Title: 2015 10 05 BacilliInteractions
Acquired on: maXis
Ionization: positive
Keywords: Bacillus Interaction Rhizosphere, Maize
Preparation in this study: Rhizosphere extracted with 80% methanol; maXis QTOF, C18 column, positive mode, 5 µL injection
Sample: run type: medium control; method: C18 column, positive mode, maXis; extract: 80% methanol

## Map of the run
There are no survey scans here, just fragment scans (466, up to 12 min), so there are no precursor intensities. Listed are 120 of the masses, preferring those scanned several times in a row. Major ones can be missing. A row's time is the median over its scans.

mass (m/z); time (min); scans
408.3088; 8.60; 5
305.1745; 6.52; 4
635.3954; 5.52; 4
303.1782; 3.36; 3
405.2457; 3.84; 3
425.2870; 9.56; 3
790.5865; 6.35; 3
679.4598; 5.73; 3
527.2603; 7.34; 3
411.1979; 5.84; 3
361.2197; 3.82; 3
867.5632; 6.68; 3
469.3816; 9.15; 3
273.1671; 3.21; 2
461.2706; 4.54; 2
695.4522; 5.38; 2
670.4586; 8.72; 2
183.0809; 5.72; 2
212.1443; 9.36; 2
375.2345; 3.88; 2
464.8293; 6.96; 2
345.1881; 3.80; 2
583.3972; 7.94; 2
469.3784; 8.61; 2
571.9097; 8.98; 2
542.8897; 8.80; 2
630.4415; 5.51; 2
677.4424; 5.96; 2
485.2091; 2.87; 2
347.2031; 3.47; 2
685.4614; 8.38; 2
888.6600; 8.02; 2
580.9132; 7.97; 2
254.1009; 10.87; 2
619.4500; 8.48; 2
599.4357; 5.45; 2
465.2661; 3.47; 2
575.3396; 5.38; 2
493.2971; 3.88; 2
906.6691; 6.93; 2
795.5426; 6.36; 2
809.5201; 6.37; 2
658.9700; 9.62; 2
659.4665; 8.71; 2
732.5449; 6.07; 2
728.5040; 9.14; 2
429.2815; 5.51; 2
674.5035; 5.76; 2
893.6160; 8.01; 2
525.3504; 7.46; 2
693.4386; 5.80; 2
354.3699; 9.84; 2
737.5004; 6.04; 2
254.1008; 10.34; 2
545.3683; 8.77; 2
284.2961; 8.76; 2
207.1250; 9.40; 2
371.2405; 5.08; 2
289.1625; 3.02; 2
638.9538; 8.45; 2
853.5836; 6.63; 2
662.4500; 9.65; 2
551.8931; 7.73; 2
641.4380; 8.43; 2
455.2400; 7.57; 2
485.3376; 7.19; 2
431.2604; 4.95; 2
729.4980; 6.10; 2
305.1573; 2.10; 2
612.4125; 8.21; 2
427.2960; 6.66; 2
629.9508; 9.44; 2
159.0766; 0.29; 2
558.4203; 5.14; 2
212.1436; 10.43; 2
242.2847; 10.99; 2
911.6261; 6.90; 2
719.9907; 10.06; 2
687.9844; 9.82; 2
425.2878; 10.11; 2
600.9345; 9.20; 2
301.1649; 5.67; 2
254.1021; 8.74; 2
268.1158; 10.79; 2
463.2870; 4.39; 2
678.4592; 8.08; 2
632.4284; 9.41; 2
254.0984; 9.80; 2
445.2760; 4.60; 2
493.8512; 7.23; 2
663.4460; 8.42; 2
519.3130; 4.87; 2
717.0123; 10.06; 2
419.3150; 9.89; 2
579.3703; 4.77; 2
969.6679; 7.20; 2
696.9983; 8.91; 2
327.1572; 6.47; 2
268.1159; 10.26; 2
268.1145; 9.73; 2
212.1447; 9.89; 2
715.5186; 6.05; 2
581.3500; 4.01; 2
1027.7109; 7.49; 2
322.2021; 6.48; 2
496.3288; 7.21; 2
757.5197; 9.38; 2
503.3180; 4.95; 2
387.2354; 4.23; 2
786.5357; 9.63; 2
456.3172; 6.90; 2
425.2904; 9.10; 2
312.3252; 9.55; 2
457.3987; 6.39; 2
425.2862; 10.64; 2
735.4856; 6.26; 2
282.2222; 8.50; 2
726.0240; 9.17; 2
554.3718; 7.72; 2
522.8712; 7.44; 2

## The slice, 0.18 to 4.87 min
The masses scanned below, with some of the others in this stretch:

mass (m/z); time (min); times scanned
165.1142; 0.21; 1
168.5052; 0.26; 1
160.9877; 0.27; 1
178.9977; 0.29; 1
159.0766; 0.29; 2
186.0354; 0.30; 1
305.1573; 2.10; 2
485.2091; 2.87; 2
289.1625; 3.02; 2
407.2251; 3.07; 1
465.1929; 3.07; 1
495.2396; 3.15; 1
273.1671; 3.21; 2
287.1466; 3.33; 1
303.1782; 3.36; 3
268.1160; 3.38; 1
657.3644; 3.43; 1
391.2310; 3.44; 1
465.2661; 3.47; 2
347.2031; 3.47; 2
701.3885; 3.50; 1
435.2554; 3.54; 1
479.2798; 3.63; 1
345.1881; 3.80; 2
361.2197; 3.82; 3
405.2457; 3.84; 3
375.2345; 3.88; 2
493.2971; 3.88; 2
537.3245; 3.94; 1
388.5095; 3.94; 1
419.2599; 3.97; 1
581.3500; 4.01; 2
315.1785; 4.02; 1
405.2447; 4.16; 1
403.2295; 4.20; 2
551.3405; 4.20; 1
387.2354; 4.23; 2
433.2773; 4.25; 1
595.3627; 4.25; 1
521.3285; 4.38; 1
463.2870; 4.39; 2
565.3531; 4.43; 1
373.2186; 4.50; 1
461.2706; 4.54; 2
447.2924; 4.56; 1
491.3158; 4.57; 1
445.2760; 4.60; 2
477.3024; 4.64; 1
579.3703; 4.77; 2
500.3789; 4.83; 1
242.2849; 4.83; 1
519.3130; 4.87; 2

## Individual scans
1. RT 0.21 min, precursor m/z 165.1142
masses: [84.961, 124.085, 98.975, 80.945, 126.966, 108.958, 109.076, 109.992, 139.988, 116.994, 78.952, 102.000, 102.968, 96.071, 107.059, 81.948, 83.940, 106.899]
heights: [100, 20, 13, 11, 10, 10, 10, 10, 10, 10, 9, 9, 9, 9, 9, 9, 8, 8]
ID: Fragments with one fitting formula: 109.076 C6H9N2+.

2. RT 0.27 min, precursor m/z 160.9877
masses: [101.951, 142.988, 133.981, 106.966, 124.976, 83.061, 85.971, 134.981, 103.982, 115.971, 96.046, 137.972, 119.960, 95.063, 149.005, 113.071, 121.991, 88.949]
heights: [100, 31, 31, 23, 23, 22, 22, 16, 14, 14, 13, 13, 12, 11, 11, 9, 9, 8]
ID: No confident match or formula.

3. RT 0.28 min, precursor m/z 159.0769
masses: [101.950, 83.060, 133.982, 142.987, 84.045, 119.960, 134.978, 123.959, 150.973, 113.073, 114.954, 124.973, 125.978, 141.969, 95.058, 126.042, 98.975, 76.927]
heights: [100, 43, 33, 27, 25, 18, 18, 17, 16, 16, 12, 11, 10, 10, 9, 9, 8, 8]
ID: Tentative composition C6H11N2O3+. A better scan would help confirm this. Much of the strong signal is not assigned to this ion.

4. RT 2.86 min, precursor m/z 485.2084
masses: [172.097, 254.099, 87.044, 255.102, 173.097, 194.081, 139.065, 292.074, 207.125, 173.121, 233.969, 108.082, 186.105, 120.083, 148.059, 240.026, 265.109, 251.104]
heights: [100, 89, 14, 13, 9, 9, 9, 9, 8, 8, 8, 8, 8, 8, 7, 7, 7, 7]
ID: Tentative composition C20H34N2NaO10+. A better scan would help confirm this. Estimated probability 0.87.
Peak assignments: 87.044: C4H7O2+ | 108.082: C7H10N+ | 172.097: C8H14NO3+ | 173.097: C12H13O+ | 207.125: C9H19O5+

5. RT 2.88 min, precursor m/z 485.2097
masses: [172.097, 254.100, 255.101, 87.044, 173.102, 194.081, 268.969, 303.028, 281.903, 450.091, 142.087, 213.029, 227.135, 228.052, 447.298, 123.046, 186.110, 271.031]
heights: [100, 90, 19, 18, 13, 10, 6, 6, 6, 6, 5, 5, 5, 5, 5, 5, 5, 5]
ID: Tentative composition C20H34N2NaO10+. Estimated probability 0.89. Likely class: Carboxylic acids and derivatives.
Peak assignments: 87.044: C4H7O2+ | 142.087: C7H12NO2+ | 172.097: C8H14NO3+ | 186.110: C7H17NNaO3+ | 194.081: C10H12NO3+ | 228.052: C9H10NO6+ | 254.100: C10H17NNaO5+

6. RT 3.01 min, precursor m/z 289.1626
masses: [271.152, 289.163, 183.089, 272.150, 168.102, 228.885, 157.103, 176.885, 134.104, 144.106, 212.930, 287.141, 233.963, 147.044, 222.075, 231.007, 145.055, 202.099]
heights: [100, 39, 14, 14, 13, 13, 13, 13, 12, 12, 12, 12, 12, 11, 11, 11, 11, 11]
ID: Losses from the precursor: H2O to 271.152. Formula candidates: C14H25O6+ 0.77. Top candidate: [M+H]+ of C14H24O6. If C14H25O6+: peaks explained: 271.152 C14H23O5+, 157.103 C12H13+, 147.044 C9H7O2+.

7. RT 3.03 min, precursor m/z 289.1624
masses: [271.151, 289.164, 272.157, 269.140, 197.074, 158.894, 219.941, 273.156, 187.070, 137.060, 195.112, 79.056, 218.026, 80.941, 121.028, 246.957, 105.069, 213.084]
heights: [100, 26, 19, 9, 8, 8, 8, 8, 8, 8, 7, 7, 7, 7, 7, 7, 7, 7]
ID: Losses from the precursor: H2O to 271.151.

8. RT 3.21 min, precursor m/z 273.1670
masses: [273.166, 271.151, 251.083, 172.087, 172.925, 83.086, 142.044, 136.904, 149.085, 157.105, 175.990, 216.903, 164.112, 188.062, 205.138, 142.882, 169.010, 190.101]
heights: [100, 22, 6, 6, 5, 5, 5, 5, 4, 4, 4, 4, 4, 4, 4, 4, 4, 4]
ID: Fragments with one fitting formula: 83.086 C6H11+.

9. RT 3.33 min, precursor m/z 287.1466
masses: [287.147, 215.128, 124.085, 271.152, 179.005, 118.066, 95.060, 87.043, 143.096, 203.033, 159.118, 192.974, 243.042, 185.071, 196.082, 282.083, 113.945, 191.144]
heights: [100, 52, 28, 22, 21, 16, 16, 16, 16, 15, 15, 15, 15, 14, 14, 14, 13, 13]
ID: Fragments with one fitting formula: 159.118 C12H15+, 118.066 C8H8N+, 95.060 C5H7N2+, 87.043 C4H7O2+.

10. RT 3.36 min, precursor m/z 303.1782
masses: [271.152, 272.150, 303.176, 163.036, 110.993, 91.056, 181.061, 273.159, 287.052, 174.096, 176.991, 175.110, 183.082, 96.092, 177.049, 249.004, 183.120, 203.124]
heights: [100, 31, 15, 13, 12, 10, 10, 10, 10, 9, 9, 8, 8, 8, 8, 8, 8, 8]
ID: Losses from the precursor: CH4O to 271.152.

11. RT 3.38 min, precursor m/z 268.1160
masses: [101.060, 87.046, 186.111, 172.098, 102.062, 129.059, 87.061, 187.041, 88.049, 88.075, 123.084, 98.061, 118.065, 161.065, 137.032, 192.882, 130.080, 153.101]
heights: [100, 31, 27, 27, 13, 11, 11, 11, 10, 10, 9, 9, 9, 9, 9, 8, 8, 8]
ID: Fragments with one fitting formula: 98.061 C5H8NO+, 88.075 C4H10NO+.

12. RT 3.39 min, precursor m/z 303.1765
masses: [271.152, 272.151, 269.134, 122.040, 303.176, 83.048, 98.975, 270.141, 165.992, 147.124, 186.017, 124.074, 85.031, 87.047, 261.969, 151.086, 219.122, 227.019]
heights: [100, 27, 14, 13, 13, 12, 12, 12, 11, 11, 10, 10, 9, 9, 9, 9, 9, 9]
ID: Losses from the precursor: CH4O to 271.152. Fragments with one fitting formula: 147.124 C5H15N4O+.

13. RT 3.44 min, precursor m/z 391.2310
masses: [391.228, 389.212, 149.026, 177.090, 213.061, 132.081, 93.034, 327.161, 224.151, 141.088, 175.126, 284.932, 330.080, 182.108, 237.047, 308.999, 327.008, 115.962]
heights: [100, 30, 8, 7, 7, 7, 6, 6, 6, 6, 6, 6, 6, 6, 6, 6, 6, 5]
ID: Tentative composition C15H31N6O6+. This spectrum alone may not be enough to confirm it.

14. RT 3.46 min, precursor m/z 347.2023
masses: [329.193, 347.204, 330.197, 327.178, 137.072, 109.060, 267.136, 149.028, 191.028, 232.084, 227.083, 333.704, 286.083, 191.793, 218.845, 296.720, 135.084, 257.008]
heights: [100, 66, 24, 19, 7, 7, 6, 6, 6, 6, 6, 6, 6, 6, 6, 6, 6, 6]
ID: Losses from the precursor: H2O to 329.193.

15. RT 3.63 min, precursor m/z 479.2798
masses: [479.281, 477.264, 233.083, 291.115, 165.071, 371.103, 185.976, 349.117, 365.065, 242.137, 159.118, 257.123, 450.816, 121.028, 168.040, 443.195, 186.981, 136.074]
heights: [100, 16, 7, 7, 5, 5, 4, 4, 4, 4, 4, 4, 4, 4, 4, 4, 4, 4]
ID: Fragments with one fitting formula: 168.040 C6H6N3O3+, 159.118 C12H15+.

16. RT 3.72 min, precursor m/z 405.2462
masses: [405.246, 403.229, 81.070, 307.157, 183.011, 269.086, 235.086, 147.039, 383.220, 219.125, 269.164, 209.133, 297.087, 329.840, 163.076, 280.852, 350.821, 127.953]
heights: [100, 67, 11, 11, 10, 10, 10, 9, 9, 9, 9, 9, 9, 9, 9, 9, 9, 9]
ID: Fragments with one fitting formula: 81.070 C6H9+.

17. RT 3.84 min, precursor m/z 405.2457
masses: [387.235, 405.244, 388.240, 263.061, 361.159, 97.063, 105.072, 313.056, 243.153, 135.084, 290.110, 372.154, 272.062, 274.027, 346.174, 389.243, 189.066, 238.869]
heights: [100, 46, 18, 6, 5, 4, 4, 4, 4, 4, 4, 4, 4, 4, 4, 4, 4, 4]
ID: Tentative composition C21H35F2O5+. Estimated probability 0.68.
Ranked candidates for C21H34F2O5 [M+H]+: cobiprostone, CCC(C)CC(F)(F)C1(O)CCC2C(CC(=O)C2CCCCCCC(=O)O)O1 0.46 | none of these 0.54
Peak assignments: 105.072: C5H10FO+ | 387.235: C21H33F2O4+ (loss of H2O) | 405.244: precursor

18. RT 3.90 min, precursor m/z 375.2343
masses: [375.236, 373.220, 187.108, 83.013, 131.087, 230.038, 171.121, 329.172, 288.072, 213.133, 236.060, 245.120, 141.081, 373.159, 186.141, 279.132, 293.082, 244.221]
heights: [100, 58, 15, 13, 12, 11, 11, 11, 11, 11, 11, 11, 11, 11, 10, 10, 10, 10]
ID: Fragments with one fitting formula: 131.087 C10H11+, 83.013 C4H3O2+.

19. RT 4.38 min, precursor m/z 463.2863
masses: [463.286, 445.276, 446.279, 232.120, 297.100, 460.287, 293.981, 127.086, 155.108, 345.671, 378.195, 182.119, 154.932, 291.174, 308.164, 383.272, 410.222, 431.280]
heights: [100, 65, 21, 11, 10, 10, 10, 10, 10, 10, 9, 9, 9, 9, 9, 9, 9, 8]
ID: Losses from the precursor: H2O to 445.276. Fragments with one fitting formula: 155.108 C9H15O2+.

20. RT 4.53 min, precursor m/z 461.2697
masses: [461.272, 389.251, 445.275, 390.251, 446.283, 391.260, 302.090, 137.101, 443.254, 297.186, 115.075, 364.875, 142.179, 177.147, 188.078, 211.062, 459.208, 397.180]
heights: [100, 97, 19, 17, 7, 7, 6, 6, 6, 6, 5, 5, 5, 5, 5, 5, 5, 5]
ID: Likely formula C21H42O9 ([M+Na]+, ion C21H42NaO9+). A better scan would help confirm this. Estimated probability 0.73.
Ranked candidates for C21H42O9 [M+Na]+: CC(O)COC(C)COC(C)COC(C)COC(C)COC(C)COCCC(=O)O 0.17 | CC(O)COC(C)COC(C)COC(C)COC(C)COC(C)COC(C)C(=O)O (in silico) 0.08 | none of these 0.75
Peak assignments: 115.075: C6H11O2+ | 461.272: precursor

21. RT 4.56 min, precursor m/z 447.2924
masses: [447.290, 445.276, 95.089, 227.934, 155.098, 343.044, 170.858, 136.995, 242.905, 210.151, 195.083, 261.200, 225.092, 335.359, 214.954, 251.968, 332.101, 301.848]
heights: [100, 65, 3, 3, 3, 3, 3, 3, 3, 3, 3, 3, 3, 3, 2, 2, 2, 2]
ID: Tentative composition C21H44NaO8+. This ion alone may not settle the call.

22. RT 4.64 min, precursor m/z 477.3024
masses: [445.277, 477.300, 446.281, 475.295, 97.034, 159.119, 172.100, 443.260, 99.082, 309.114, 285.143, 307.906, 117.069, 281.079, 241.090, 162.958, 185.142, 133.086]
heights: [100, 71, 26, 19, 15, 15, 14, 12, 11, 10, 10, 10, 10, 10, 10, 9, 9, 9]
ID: Losses from the precursor: CH4O to 445.277. Fragments with one fitting formula: 99.082 C6H11O+.

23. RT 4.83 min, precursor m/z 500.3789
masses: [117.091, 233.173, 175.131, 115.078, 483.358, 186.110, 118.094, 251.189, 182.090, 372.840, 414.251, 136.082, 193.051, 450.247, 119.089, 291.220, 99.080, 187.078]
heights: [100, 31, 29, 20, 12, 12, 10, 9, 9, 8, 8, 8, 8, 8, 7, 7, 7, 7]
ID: [M+NH4]+ of C24H50O9; best candidate, uncertain: PPG (8), CC(O)COC(C)COC(C)COC(C)COC(C)COC(C)COC(C)COC(C)CO.

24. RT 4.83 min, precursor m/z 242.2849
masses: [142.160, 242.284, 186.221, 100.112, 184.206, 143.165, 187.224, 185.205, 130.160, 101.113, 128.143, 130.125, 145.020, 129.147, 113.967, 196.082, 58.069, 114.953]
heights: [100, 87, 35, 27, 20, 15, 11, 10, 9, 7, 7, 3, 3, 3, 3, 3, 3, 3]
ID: [M]+ of C16H36N; best candidate, uncertain: Tetrabutylammonium, CCCC[N+](CCCC)(CCCC)CCCC. Estimated probability 0.59. Likely class: Organonitrogen compounds.
Ranked candidates for C16H36N [M]+: Tetrabutylammonium, CCCC[N+](CCCC)(CCCC)CCCC 0.59 | none of these 0.41
Peak assignments: 100.112: C6H14N+ | 128.143: C8H18N+ | 130.160: C8H20N+ | 142.160: C9H20N+ | 184.206: C12H26N+ (loss of C4H10) | 186.221: C12H28N+ (loss of C4H8) | 242.284: precursor

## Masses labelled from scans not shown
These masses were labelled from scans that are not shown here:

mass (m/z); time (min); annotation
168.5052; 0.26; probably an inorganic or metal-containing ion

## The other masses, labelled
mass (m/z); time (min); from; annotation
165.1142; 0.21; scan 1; unknown
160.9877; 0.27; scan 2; unknown
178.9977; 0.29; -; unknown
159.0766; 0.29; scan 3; tentatively C6H11N2O3+ (the spectrum may be mixed)
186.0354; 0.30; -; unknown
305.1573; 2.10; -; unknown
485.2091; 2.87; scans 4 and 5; tentatively C20H34N2NaO10+
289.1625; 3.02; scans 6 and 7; unknown
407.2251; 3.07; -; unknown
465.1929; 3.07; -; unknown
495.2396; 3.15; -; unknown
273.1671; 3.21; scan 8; unknown
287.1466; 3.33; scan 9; unknown
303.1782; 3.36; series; probably an ethoxylated polymer, in a series with steps of C2H4O
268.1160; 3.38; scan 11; unknown
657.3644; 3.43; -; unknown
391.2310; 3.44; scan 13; tentatively C15H31N6O6+
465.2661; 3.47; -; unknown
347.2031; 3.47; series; probably an ethoxylated polymer, in a series with steps of C2H4O
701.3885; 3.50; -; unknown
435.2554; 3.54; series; probably an ethoxylated polymer, in a series with steps of C2H4O
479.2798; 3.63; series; probably an ethoxylated polymer, in a series with steps of C2H4O
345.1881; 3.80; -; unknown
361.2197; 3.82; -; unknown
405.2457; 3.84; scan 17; tentatively C21H35F2O5+
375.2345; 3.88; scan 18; unknown
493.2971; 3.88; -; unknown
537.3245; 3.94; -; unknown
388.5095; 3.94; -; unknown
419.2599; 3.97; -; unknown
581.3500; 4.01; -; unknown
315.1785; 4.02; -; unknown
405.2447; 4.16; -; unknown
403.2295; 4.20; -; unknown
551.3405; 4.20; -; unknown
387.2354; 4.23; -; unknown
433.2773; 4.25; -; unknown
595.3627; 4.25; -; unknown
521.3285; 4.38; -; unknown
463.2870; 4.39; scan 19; unknown
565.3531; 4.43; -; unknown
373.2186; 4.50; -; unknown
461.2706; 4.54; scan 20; probably C21H42O9 [M+Na]+
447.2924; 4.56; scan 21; tentatively C21H44NaO8+
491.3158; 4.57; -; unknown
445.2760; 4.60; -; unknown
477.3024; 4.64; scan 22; unknown
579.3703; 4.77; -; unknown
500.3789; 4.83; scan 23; tentatively PPG (8), C24H50O9 [M+NH4]+, usually a lab contaminant
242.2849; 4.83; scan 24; tentatively Tetrabutylammonium, C16H36N [M]+, usually a lab contaminant
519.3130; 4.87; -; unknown